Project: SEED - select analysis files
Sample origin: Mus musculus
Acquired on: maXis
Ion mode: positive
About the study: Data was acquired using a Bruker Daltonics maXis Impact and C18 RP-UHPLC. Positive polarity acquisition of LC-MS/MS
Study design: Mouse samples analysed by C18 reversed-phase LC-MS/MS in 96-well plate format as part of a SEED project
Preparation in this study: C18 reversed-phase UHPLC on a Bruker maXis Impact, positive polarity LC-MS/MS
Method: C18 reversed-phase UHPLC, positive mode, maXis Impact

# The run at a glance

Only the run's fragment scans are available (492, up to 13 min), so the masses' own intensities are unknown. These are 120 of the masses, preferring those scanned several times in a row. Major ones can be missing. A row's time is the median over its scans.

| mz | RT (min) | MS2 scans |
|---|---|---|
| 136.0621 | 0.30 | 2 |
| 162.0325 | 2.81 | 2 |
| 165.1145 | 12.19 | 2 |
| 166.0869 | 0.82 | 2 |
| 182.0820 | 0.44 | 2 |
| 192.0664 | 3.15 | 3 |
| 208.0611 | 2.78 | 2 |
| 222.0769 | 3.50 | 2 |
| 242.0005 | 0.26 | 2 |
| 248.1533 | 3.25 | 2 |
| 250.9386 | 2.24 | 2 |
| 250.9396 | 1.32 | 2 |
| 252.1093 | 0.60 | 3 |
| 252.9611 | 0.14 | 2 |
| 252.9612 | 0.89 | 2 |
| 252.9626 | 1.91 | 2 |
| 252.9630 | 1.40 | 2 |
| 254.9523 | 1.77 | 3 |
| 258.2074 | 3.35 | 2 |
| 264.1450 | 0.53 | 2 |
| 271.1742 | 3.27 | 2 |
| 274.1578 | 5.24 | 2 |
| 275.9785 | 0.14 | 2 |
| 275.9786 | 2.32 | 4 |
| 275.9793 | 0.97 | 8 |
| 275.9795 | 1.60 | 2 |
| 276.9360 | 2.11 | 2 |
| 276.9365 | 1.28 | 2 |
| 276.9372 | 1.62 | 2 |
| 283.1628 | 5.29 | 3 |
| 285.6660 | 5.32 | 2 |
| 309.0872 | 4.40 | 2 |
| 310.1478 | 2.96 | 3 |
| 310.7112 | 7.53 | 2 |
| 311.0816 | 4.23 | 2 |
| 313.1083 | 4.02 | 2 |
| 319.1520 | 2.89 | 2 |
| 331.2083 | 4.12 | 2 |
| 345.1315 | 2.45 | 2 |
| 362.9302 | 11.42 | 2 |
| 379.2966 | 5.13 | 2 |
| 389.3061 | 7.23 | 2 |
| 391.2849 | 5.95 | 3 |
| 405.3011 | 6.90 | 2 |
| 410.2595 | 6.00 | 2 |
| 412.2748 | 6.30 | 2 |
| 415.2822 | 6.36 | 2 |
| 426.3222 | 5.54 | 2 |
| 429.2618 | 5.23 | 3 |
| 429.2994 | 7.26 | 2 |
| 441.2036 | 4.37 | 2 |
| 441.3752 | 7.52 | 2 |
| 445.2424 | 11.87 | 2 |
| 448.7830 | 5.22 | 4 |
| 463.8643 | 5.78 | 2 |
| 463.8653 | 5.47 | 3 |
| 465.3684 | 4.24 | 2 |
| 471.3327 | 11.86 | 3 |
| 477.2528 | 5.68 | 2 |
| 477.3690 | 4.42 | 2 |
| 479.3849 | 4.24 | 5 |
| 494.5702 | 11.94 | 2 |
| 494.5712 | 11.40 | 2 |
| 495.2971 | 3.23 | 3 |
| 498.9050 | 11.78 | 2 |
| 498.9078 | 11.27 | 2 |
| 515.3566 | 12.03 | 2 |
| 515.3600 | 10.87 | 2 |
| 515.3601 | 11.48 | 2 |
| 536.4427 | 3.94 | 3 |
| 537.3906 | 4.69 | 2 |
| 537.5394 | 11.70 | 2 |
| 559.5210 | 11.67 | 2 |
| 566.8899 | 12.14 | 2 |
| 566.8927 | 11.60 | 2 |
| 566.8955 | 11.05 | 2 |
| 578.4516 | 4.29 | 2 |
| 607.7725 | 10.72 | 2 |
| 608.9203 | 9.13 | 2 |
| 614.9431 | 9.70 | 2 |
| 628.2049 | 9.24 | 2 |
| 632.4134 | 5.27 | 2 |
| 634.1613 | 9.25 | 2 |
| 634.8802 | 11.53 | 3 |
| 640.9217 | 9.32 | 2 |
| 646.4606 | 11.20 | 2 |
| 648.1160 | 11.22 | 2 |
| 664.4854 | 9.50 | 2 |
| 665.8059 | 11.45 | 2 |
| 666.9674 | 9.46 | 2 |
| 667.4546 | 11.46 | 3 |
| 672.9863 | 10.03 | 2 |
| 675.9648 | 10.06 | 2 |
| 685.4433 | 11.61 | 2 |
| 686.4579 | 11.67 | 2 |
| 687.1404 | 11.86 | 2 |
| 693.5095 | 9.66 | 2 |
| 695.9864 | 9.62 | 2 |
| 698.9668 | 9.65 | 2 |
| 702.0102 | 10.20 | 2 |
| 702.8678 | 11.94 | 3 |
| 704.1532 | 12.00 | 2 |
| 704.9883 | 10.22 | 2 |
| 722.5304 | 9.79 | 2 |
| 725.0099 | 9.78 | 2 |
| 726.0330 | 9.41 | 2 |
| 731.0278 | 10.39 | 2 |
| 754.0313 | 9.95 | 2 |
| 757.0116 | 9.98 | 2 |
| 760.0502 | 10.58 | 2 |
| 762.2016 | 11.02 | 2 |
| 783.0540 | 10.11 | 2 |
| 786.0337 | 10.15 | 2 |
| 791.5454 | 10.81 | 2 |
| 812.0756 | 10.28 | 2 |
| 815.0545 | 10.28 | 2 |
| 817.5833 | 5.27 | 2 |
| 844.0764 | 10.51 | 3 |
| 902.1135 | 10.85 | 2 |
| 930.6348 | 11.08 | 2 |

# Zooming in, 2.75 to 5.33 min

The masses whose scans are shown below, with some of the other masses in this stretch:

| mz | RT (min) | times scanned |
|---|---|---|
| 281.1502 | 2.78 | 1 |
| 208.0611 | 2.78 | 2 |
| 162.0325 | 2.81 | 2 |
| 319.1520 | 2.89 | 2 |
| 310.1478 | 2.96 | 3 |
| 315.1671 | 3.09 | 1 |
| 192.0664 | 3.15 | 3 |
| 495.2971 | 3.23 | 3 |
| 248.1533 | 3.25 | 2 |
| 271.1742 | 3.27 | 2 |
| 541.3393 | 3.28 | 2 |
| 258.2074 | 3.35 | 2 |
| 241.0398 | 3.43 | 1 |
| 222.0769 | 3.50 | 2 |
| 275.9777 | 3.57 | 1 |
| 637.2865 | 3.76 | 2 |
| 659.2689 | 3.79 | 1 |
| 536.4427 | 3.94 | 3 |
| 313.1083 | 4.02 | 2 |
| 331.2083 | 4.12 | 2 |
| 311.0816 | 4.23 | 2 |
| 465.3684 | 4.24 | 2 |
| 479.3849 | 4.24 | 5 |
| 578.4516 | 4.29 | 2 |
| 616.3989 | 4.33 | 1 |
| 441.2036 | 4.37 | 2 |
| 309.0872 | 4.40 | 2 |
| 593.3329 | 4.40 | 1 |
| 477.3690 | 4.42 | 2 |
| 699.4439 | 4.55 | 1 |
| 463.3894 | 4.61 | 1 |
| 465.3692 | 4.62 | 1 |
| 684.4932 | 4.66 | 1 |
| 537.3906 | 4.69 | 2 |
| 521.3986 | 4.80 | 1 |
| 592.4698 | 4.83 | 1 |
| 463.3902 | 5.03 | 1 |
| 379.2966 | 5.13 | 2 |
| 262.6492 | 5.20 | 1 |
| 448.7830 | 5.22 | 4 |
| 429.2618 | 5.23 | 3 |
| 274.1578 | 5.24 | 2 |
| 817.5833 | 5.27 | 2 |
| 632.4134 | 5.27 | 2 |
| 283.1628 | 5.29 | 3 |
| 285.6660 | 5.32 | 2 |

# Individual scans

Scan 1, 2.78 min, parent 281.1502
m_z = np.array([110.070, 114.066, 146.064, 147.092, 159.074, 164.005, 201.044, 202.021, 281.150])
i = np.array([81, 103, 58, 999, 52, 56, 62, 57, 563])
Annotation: [M+H]+ of C14H20N2O4; a weak lead is Tyrosyl-Valine, CC(C)C(NC(=O)C(N)Cc1ccc(O)cc1)C(=O)O or something close to it. Confidence 0.57. Likely class: Carboxylic acids and derivatives. A better scan would help confirm this.
Annotated peaks:
  147.092 C9H11N2+
  281.150 C14H21N2O4+ (precursor)

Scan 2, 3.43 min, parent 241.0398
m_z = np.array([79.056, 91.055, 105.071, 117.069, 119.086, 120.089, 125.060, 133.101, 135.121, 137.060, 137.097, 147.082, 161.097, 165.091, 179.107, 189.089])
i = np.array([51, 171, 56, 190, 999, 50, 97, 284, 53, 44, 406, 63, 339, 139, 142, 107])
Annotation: Low-mass fragments fit 125.060 C7H9O2+, 105.071 C8H9+.

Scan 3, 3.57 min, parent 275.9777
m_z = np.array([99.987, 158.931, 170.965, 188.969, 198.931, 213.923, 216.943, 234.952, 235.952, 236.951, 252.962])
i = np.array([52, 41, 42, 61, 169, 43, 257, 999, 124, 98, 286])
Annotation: Reads as inorganic or metal-containing ion. Confidence 0.80.

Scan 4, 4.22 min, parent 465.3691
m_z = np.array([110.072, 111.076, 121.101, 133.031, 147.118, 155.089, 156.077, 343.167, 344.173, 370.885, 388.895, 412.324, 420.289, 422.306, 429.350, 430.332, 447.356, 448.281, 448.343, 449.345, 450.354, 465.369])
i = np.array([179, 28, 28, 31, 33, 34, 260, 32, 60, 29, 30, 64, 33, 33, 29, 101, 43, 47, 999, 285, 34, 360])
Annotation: Best ion formula, uncertain: C27H49N2O4+. Confidence 0.59.
Annotated peaks:
  412.324 C27H42NO2+ (loss of 2 H2O + NH3)
  430.332 C27H44NO3+ (loss of H2O + NH3)
  448.343 C27H46NO4+ (loss of NH3)
  465.369 C27H49N2O4+ (precursor)

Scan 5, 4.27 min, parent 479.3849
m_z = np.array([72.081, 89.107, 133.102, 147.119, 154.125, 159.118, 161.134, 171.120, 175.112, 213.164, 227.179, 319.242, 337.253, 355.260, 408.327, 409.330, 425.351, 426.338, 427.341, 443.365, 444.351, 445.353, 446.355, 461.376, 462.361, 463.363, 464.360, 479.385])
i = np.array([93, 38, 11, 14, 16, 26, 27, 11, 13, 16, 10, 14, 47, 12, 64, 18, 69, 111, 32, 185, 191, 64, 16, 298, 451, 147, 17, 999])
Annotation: Likely formula C28H50N2O4 ([M+H]+, ion C28H51N2O4+). Confidence 0.99. Likely class: Steroids and steroid derivatives.
Ranked candidates for C28H50N2O4 [M+H]+:
  CC(CCC(=O)NCCCCN)C1CCC2C3C(O)C(O)C4CC(O)CCC4(C)C3CCC12C (in silico) 18%
  none of these 82%
Annotated peaks:
  72.081 C4H10N+
  89.107 C4H13N2+
  159.118 C12H15+
  408.327 C28H42NO+
  426.338 C28H44NO2+ (loss of 2 H2O + NH3)
  443.365 C28H47N2O2+ (loss of 2 H2O)
  444.351 C28H46NO3+ (loss of H2O + NH3)
  461.376 C28H49N2O3+ (loss of H2O)
  462.361 C28H48NO4+ (loss of NH3)
  479.385 C28H51N2O4+ (precursor)

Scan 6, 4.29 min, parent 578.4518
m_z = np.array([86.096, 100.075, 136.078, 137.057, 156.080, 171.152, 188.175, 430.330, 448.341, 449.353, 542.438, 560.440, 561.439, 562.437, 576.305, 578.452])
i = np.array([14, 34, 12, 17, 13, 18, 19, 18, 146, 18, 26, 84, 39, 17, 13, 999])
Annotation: Neutral losses: H2O to 560.440. Low-mass fragments fit 86.096 C5H12N+.

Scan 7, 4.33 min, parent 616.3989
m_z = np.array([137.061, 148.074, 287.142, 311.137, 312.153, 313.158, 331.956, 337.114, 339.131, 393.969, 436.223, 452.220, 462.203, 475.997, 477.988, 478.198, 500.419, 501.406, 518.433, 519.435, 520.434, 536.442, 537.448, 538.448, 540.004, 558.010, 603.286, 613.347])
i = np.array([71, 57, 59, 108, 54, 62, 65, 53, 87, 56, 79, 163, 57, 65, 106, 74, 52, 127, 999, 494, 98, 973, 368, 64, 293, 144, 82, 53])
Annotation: Likely formula C31H57N3O7S ([M+H]+, ion C31H58N3O7S+). Confidence 0.78. Likely class: Steroids and steroid derivatives.
Ranked candidates for C31H57N3O7S [M+H]+:
  CC(CCC(=O)NCCCCNCCCN)C1CCC2C3C(O)CC4CC(OS(=O)(=O)O)CCC4(C)C3CC(O)C12C (in silico) 11%
  CC(CCC(=O)NCCCNCCCCN)C1CCC2C3C(O)CC4CC(OS(=O)(=O)O)CCC4(C)C3CC(O)C12C (in silico) 5%
  CC(CCC(=O)NCCCCNCCCN)C1CCC2C3C(OS(=O)(=O)O)CC4CC(O)CCC4(C)C3CC(O)C12C (in silico) 5%
  none of these 79%
Annotated peaks:
  137.061 C8H9O2+
  287.142 C13H23N2O3S+
  311.137 C15H21NO6+•
  312.153 C18H22N3S+
  313.158 C15H25N2O3S+
  518.433 C31H56N3O3+ (loss of H2O4S)
  536.442 C31H58N3O4+ (loss of SO3)

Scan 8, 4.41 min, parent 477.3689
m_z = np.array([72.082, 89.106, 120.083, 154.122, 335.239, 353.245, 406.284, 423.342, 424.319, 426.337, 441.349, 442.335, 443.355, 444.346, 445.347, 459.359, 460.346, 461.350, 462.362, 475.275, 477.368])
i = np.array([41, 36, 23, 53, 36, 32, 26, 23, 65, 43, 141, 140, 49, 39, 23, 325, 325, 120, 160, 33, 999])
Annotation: Likely formula C28H48N2O4 ([M+H]+, ion C28H49N2O4+). Confidence 0.92. Likely class: Steroids and steroid derivatives.
Ranked candidates for C28H48N2O4 [M+H]+:
  CC(CCC(=O)NCCCCN)C1CCC2C3C(O)CC4CC(O)CCC4(C)C3CC(=O)C12C (in silico) 15%
  none of these 85%
Annotated peaks:
  72.082 C4H10N+
  154.122 C9H16NO+
  353.245 C19H33N2O4+
  441.349 C28H45N2O2+ (loss of 2 H2O)
  442.335 C28H44NO3+ (loss of H2O + NH3)
  459.359 C28H47N2O3+ (loss of H2O)
  460.346 C28H46NO4+ (loss of NH3)
  477.368 C28H49N2O4+ (precursor)

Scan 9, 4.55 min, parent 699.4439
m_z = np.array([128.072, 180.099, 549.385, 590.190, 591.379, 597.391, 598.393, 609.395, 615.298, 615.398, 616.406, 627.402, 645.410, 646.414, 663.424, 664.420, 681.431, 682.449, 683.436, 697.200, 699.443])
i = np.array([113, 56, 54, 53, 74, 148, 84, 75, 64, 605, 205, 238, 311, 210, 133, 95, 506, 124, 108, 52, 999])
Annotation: Neutral losses: 2 H2O to 663.424. Low-mass fragments fit 128.072 C6H10NO2+.

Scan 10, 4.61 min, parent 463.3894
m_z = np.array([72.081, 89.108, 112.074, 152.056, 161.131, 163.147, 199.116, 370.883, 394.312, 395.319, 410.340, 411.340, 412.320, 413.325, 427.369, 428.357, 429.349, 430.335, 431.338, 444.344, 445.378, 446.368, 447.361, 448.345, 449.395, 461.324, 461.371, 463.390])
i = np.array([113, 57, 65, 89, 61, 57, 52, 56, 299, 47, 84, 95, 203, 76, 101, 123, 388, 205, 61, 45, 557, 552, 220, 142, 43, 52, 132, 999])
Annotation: Likely formula C28H50N2O3 ([M+H]+, ion C28H51N2O3+).

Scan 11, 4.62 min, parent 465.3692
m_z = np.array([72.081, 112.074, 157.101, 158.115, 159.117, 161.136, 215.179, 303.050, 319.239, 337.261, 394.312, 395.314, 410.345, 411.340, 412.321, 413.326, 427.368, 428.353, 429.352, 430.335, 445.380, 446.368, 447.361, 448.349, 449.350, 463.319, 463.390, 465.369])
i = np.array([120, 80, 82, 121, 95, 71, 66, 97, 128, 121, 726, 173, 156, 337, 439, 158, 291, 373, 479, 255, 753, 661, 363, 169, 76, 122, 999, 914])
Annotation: Best ion formula, uncertain: C27H49N2O4+.

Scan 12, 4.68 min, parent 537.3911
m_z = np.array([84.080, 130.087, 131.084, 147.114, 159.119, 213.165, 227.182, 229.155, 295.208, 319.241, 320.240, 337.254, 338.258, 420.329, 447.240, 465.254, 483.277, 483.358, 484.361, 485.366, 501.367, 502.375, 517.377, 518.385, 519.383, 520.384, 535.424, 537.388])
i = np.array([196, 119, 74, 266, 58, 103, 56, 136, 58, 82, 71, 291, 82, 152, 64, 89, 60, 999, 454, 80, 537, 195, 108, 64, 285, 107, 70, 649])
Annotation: Neutral losses: H2O to 519.383. Low-mass fragments fit 130.087 C6H12NO2+.

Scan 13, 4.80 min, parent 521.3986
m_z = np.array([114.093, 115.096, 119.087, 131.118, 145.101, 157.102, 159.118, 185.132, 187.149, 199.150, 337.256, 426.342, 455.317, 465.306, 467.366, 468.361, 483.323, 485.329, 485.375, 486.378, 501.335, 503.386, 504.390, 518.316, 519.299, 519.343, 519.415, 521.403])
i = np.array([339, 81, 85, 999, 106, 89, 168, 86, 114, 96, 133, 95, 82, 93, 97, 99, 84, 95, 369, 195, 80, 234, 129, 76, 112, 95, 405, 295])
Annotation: Best ion formula, uncertain: C30H53N2O5+. Confidence 0.54. Likely class: Steroids and steroid derivatives.
Annotated peaks:
  114.093 C6H12NO+
  119.087 C9H11+
  131.118 C6H15N2O+
  145.101 C11H13+
  157.102 C12H13+
  159.118 C12H15+
  187.149 C14H19+
  199.150 C15H19+
  467.366 C30H47N2O2+ (loss of 3 H2O)
  485.375 C30H49N2O3+ (loss of 2 H2O)
  503.386 C30H51N2O4+ (loss of H2O)
  521.403 C30H53N2O5+ (precursor)

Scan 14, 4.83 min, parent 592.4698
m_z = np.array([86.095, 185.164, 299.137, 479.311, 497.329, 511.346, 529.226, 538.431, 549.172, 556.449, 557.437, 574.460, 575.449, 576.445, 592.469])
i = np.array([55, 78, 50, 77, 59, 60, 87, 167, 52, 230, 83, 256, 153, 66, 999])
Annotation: Likely formula C34H61N3O5 ([M+H]+, ion C34H62N3O5+).

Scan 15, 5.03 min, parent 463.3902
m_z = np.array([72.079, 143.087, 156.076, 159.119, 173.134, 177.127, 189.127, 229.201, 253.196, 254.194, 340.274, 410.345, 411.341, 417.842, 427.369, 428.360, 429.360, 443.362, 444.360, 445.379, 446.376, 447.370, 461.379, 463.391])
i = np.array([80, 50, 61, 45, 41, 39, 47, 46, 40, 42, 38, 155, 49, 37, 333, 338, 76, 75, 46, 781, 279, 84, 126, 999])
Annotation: Neutral losses: H2O to 445.379, 2 H2O to 427.369. Low-mass fragments fit 173.134 C13H17+, 143.087 C11H11+.

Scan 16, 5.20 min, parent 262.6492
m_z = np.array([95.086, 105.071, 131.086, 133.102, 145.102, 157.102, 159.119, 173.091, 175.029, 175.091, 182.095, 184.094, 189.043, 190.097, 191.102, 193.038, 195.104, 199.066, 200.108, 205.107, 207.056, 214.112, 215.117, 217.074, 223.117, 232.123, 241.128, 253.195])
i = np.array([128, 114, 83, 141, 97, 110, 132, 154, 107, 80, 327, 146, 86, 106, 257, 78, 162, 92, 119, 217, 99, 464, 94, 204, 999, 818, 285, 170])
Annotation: Unknown.

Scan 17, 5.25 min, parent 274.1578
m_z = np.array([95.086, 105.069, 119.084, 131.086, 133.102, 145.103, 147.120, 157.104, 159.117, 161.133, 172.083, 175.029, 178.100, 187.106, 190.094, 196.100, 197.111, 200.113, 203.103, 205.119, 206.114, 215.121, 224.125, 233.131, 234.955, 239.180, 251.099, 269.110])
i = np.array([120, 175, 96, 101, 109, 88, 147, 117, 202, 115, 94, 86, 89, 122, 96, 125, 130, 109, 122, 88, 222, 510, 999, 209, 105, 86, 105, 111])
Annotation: Low-mass fragments fit 159.117 C12H15+, 133.102 C10H13+, 131.086 C10H11+, 95.086 C7H11+.

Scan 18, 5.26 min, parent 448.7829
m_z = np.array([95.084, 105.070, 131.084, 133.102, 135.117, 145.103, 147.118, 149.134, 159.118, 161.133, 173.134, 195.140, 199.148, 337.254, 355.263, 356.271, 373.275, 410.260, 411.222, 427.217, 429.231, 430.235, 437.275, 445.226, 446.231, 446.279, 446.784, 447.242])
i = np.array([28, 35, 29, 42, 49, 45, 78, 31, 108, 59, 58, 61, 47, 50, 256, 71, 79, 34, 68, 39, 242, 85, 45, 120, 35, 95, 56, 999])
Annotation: Low-mass fragments fit 161.133 C12H17+, 159.118 C12H15+.

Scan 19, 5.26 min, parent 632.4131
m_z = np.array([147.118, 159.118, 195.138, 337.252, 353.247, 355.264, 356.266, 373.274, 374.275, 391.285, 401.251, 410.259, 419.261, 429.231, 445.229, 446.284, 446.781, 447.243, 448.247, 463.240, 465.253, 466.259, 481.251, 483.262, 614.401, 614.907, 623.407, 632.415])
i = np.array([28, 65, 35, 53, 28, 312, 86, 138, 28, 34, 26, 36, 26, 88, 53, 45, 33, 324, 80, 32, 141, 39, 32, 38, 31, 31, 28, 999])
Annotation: Low-mass fragments fit 159.118 C12H15+, 147.118 C11H15+.

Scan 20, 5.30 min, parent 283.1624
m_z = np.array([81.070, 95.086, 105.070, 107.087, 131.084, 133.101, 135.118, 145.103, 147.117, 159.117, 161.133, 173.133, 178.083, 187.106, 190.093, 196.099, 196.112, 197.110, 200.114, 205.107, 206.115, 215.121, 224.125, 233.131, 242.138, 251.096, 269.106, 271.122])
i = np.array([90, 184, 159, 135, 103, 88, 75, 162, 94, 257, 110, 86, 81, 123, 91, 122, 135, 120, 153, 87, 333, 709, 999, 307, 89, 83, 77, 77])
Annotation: Low-mass fragments fit 95.086 C7H11+, 81.070 C6H9+.

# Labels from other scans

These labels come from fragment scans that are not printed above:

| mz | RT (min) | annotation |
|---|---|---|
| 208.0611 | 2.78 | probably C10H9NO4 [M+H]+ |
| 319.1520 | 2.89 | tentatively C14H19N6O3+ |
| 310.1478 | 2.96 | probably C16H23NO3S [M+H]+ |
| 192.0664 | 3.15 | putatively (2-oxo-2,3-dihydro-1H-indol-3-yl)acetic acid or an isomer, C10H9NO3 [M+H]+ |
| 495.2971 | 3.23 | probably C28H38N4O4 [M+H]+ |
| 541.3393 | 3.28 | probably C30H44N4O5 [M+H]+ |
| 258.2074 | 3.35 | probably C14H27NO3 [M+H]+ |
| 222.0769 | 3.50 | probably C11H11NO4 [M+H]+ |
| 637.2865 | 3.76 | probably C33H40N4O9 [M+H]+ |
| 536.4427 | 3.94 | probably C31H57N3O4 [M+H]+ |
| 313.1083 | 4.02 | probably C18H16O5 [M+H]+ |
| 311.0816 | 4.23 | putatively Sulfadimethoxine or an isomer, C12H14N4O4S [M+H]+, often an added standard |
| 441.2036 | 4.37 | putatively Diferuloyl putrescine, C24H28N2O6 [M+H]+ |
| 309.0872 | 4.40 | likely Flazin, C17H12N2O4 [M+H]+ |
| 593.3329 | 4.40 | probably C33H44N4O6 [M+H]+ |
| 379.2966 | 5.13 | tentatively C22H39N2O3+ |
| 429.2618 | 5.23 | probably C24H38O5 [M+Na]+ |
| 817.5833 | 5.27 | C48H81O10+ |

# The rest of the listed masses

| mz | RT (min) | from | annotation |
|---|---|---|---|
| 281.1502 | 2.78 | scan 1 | tentatively Tyrosyl-Valine or an isomer, C14H20N2O4 [M+H]+ |
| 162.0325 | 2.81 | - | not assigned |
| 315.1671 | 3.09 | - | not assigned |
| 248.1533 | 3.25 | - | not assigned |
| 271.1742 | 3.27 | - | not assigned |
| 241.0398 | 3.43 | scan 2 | not assigned |
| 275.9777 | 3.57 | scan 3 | probably an inorganic or metal-containing ion |
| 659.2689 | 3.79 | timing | probably [M+Na]+ of the molecule that gives 637.2865 (C33H40N4O9) |
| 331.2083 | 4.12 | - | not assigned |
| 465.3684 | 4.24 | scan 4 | tentatively C27H49N2O4+ |
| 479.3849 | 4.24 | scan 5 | probably C28H50N2O4 [M+H]+ |
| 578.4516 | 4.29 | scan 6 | not assigned |
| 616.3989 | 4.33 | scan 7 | probably C31H57N3O7S [M+H]+ |
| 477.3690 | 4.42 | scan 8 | probably C28H48N2O4 [M+H]+ |
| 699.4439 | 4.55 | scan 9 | not assigned |
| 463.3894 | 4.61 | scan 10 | probably C28H50N2O3 [M+H]+ |
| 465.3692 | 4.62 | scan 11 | tentatively C27H49N2O4+ |
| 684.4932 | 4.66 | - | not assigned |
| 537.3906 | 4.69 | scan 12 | not assigned |
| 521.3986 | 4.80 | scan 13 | tentatively C30H53N2O5+ |
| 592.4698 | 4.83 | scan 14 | probably C34H61N3O5 [M+H]+ |
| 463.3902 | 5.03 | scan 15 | not assigned |
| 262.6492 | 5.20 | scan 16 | not assigned |
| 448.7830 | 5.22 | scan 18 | not assigned |
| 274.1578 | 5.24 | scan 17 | not assigned |
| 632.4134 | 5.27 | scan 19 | not assigned |
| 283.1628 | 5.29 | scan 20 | not assigned |
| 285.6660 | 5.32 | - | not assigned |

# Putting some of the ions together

- At 3.76 min, 2 masses probably come from one molecule, C33H40N4O9: 637.2865 [M+H]+ and 659.2689 [M+Na]+.